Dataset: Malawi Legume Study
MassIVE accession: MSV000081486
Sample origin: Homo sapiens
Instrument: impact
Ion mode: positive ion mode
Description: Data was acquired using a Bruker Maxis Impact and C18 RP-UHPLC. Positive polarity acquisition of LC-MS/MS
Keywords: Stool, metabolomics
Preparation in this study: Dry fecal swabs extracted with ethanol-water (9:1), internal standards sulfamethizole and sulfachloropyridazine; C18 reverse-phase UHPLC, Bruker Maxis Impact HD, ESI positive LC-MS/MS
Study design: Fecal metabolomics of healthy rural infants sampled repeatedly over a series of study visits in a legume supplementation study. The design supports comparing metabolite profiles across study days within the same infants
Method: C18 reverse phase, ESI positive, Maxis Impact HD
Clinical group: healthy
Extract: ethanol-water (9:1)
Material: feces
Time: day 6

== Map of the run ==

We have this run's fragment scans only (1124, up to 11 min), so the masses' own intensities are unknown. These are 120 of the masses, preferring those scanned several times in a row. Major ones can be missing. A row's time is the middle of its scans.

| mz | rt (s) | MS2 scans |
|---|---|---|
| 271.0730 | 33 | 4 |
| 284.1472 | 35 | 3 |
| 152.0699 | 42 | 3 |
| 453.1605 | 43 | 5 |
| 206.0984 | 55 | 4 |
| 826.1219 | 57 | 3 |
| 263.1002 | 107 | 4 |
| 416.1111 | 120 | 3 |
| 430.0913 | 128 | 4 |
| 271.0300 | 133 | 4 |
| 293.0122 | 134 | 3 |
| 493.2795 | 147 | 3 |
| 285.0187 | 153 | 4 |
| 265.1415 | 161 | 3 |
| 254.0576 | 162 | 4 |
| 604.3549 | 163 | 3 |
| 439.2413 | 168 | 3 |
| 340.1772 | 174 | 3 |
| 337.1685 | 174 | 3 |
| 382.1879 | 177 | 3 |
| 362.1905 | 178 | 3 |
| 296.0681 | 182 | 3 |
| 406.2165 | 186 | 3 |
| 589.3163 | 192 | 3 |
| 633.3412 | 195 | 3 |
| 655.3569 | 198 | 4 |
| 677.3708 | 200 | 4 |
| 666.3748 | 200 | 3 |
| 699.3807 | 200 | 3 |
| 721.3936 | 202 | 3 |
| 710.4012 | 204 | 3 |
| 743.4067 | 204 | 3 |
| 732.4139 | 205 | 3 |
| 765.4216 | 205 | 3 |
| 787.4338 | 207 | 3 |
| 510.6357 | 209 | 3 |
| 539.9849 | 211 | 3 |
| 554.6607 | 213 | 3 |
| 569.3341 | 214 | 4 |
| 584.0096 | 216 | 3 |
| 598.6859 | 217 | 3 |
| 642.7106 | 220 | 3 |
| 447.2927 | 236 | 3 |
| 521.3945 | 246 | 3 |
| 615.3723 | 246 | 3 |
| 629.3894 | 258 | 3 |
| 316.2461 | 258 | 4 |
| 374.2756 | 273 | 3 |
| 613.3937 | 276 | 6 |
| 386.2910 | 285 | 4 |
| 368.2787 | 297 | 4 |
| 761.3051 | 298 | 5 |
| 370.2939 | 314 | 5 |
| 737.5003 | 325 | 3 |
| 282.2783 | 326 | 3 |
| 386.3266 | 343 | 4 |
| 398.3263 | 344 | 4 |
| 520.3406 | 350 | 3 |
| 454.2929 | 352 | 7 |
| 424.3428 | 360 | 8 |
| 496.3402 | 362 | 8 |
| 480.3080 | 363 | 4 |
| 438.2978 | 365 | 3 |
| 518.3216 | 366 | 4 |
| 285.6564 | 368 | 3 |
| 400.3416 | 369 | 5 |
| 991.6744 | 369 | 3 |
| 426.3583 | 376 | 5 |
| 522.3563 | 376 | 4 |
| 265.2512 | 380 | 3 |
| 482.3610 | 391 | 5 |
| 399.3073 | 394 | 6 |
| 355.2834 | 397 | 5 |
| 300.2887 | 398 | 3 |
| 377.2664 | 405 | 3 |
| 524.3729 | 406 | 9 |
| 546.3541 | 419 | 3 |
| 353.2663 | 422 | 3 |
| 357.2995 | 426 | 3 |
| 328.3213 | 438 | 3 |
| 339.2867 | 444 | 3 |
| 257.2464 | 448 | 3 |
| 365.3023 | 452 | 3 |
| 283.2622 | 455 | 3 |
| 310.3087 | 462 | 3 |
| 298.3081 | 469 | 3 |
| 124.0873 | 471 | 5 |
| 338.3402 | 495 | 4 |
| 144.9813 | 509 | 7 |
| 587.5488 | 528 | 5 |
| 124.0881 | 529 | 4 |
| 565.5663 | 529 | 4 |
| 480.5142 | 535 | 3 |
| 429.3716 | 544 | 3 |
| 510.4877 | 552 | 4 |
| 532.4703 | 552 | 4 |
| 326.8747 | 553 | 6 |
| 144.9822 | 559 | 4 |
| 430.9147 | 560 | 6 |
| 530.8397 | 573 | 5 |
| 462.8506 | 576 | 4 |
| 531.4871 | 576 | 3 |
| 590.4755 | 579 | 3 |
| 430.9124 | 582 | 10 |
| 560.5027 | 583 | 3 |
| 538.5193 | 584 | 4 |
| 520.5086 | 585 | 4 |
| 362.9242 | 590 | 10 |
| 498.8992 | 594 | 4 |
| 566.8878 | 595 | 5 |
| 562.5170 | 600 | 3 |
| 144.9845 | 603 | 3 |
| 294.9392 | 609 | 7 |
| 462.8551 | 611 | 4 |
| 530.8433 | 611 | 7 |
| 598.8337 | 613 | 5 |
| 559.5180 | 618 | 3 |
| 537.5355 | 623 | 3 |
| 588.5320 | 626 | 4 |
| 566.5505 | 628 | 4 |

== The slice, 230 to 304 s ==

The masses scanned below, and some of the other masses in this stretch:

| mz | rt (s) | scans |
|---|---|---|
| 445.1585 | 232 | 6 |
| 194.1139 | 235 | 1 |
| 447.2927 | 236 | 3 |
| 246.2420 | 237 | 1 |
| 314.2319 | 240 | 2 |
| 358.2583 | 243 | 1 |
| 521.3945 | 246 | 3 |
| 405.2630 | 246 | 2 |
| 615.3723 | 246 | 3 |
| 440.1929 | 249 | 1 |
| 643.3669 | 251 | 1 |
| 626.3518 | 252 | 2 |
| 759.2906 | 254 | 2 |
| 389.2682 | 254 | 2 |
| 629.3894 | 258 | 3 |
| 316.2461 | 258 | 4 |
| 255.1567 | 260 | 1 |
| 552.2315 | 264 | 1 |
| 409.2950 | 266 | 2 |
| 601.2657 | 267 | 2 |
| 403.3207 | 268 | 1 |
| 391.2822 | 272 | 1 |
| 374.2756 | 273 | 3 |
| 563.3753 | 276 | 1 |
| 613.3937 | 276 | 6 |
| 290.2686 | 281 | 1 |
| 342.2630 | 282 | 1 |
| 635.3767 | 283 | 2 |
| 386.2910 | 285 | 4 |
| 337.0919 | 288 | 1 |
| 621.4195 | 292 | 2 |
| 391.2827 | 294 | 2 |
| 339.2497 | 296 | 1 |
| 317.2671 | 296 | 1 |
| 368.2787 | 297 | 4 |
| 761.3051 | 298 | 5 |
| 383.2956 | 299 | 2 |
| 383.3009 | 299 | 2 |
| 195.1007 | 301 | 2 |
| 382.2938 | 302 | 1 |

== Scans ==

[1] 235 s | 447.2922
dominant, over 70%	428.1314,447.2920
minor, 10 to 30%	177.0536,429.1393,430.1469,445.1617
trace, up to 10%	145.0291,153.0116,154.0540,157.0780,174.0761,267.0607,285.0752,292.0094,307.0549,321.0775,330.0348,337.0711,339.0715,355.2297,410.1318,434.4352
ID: Best ion formula, uncertain: C21H44NaO8+. Another ion of the same compound would help confirm this. Much of the strong signal is not assigned to this ion.

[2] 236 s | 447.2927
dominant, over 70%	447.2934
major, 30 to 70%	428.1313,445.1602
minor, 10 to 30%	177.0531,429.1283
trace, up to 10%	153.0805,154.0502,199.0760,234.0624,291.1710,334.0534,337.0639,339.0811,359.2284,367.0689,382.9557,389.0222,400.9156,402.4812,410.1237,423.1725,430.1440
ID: Best ion formula, uncertain: C21H44NaO8+. Another ion of the same compound would help confirm this.

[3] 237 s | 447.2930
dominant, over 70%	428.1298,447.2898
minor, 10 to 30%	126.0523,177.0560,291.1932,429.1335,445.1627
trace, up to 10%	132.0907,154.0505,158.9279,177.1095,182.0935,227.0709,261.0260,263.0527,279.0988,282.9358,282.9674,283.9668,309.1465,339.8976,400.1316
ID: Best ion formula, uncertain: C21H44NaO8+. Another ion of the same compound would help confirm this.

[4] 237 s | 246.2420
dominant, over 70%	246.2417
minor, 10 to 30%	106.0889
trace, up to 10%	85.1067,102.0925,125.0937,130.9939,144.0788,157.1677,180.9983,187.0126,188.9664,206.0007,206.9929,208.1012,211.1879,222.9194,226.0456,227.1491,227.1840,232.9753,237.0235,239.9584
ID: Best ion formula, uncertain: C14H32NO2+. This scan alone may not settle the call.

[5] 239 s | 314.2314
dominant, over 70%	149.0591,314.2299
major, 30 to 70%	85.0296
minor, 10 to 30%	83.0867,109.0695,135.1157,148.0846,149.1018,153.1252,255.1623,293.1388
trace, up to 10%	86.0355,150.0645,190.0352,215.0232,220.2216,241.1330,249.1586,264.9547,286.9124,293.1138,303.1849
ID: Ion formula C17H32NO4+; adduct and structure open. This scan alone may not settle the call.

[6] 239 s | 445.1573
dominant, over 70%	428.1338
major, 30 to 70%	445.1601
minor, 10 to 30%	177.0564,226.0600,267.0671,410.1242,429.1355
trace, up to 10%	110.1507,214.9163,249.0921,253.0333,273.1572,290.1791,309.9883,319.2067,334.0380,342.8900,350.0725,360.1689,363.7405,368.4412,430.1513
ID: Ranked ion formulas (unconfirmed): C22H25N2O8+, score 0.13.

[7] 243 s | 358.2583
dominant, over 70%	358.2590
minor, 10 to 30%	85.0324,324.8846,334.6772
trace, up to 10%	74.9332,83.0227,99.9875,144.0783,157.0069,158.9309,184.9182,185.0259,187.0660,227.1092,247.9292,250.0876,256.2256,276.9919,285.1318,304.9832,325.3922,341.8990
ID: Best ion formula, uncertain: C19H36NO5+. This scan alone may not settle the call.

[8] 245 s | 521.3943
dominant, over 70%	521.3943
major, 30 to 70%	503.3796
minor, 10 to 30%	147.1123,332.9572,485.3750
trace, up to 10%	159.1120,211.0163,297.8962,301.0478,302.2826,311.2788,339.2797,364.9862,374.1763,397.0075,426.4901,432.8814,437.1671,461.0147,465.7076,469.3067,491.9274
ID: Best ion formula, uncertain: C30H53N2O5+.

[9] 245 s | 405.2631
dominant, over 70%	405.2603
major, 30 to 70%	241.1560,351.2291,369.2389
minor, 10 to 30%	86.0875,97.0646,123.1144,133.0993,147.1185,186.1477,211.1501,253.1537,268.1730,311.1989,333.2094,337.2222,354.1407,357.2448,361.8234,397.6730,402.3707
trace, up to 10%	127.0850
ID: Likely formula C24H36O5 ([M+H]+, ion C24H37O5+).

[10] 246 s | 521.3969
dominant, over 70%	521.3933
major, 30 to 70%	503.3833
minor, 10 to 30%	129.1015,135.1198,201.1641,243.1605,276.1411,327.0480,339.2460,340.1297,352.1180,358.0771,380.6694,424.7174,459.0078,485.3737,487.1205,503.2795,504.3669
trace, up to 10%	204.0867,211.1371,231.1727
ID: Best ion formula, uncertain: C30H53N2O5+. This scan alone may not settle the call.

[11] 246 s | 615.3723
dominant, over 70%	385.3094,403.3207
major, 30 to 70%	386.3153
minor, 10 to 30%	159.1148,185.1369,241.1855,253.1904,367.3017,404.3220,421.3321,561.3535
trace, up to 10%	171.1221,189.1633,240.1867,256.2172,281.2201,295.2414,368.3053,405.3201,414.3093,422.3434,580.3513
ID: Likely formula C32H54O11 ([M+H]+, ion C32H55O11+). Likely class: Steroids and steroid derivatives.
Peak formulas, by exact mass: 189.1633 = C14H21+; 295.2414 = C22H31+; 385.3094 = C26H41O2+; 403.3207 = C26H43O3+; 405.3201 = C22H45O6+; 421.3321 = C26H45O4+

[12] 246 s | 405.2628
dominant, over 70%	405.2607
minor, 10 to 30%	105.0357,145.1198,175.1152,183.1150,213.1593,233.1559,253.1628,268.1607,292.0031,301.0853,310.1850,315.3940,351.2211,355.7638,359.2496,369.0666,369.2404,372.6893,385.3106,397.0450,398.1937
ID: Best ion formula, uncertain: C24H37O5+. This scan alone may not settle the call. Much of the strong signal is not assigned to this ion.

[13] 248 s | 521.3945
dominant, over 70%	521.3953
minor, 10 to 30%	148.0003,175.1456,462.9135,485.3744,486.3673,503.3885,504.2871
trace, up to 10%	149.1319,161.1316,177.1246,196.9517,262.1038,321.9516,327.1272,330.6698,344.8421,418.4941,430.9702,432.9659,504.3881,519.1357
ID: Best ion formula, uncertain: C30H53N2O5+.

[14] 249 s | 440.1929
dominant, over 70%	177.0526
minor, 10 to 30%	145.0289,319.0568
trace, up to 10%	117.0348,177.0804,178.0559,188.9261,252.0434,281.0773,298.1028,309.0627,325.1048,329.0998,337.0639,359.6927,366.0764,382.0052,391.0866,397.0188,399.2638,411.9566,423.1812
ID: Best ion formula, uncertain: C21H30NO9+.
Peak formulas, by exact mass: 145.0289 = C9H5O2+; 177.0526 = C10H9O3+; 325.1048 = C19H17O5+; 329.0998 = C18H17O6+

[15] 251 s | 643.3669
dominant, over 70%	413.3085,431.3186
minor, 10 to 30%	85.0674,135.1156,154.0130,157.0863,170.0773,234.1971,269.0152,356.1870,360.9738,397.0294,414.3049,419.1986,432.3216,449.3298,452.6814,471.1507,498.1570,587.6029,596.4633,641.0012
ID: Best ion formula, uncertain: C33H55O12+. This scan alone may not settle the call. Much of the strong signal is not assigned to this ion.

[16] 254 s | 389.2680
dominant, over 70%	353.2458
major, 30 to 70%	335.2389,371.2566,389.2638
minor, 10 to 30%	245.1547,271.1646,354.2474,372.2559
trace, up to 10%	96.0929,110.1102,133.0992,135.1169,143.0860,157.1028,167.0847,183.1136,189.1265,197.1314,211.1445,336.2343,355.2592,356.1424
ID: Ion formula C24H37O4+; adduct and structure open. Likely class: Steroids and steroid derivatives. This scan alone may not settle the call.
Structure candidates for C24H36O4 [M+H]+, most likely first: 3,12-Diketocholanic acid, CC(CCC(=O)O)C1CCC2C3CCC4CC(=O)CCC4(C)C3CC(=O)C12C (0.23); not listed (0.77)
Peak formulas, by exact mass: 135.1169 = C10H15+; 143.0860 = C11H11+; 167.0847 = C13H11+; 189.1265 = C13H17O+; 197.1314 = C15H17+; 245.1547 = C16H21O2+; 353.2458 = C24H33O2+ (2 H2O lost); 371.2566 = C24H35O3+ (H2O lost); 389.2638 = C24H37O4+ precursor

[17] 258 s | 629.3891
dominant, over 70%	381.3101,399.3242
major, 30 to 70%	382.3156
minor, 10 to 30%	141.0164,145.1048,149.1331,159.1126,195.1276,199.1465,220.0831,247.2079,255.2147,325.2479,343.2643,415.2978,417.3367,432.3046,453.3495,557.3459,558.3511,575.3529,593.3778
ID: Best ion formula, uncertain: C33H57O11+. This scan alone may not settle the call.

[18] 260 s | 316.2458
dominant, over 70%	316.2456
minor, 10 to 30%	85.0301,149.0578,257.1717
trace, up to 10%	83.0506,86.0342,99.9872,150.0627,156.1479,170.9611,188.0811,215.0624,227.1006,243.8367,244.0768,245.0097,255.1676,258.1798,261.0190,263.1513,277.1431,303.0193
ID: Ion formula C17H34NO4+; adduct and structure open. This scan alone may not settle the call.

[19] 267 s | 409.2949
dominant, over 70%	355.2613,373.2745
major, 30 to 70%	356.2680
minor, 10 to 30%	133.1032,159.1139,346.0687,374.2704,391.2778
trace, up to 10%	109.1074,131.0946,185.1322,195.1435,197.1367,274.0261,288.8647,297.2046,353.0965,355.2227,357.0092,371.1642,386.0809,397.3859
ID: Likely formula C24H40O5 ([M+H]+, ion C24H41O5+). Likely class: Steroids and steroid derivatives.
Structure candidates for C24H40O5 [M+H]+, most likely first: Muricholic acid, CC(CCC(=O)O)C1CCC2C3C(O)C(O)C4CC(O)CCC4(C)C3CCC12C (0.11); cholic acid, CC(CCC(=O)O)C1CCC2C3C(O)CC4CC(O)CCC4(C)C3CC(O)C12C (0.04); not listed (0.85)
Peak formulas, by exact mass: 185.1322 = C14H17+; 297.2046 = C17H29O4+; 355.2613 = C24H35O2+ (3 H2O lost); 373.2745 = C24H37O3+ (2 H2O lost)

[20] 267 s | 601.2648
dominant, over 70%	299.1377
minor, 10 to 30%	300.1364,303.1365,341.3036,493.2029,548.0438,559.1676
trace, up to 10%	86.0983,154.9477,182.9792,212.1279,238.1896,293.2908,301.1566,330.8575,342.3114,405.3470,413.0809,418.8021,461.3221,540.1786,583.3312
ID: Best ion formula, uncertain: C33H37N4O7+. This scan alone may not settle the call.
Peak formulas, by exact mass: 212.1279 = C11H18NO3+; 238.1896 = C13H24N3O+; 299.1377 = C17H19N2O3+; 300.1364 = C21H18NO+; 301.1566 = C22H21O+; 303.1365 = C21H19O2+

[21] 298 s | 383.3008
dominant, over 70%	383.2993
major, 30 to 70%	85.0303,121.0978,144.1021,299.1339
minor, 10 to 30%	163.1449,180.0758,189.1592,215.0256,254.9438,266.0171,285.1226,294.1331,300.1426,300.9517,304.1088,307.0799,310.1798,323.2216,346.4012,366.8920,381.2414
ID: Low-mass fragments fit 144.1021 C7H14NO2+.

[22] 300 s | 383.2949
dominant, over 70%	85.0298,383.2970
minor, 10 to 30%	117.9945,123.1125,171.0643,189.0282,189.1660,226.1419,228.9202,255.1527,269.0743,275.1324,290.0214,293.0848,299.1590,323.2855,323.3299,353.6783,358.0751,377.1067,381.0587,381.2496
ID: Best ion formula, uncertain: C26H39O2+.

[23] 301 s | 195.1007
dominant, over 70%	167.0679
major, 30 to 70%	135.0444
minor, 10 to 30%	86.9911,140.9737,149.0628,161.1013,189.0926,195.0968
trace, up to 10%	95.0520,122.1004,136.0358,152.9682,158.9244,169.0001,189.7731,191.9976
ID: Likely formula C11H14O3 ([M+H]+, ion C11H15O3+).

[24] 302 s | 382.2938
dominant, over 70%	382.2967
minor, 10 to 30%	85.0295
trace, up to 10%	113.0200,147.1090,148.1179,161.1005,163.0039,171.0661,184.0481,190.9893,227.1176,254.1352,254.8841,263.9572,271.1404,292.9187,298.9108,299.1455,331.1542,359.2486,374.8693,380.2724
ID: Best ion formula, uncertain: C22H40NO4+. This scan alone may not settle the call.

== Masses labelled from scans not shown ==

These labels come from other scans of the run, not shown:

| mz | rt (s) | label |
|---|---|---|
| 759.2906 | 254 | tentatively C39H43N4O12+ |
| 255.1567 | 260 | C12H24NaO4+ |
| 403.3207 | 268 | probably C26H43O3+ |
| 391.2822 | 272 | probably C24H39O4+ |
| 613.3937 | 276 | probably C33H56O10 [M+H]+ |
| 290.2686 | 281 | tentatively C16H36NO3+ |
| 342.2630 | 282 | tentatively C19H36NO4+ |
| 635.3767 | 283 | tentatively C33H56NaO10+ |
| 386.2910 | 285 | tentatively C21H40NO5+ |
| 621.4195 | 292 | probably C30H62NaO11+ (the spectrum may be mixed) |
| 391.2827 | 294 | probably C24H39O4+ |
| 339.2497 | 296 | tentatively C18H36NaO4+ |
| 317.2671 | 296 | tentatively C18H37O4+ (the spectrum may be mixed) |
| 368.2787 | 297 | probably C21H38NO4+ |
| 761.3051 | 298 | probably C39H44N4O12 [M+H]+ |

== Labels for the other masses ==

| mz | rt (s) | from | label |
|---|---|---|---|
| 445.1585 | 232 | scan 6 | unassigned |
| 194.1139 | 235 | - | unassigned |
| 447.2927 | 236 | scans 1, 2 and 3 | tentatively C21H44NaO8+ (the spectrum may be mixed) |
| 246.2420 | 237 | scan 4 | tentatively C14H32NO2+ |
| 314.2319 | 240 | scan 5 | probably C17H32NO4+ |
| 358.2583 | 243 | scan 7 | tentatively C19H36NO5+ |
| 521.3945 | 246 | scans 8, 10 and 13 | tentatively C30H53N2O5+ |
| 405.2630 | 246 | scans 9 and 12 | probably C24H36O5 [M+H]+ |
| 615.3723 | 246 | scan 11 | probably C32H54O11 [M+H]+ |
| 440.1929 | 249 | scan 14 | tentatively C21H30NO9+ |
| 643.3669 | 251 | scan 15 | tentatively C33H55O12+ (the spectrum may be mixed) |
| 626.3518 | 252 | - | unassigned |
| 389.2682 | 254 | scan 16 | probably C24H37O4+ |
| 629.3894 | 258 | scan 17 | tentatively C33H57O11+ |
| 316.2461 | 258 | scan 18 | probably C17H34NO4+ |
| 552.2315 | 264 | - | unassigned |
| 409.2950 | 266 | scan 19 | probably C24H40O5 [M+H]+ |
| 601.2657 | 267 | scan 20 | tentatively C33H37N4O7+ |
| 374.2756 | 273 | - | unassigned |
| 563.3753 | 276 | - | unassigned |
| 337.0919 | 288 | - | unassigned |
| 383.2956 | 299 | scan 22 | tentatively C26H39O2+ |
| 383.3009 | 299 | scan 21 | unassigned |
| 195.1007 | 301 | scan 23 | probably C11H14O3 [M+H]+ |
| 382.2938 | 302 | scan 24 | tentatively C22H40NO4+ |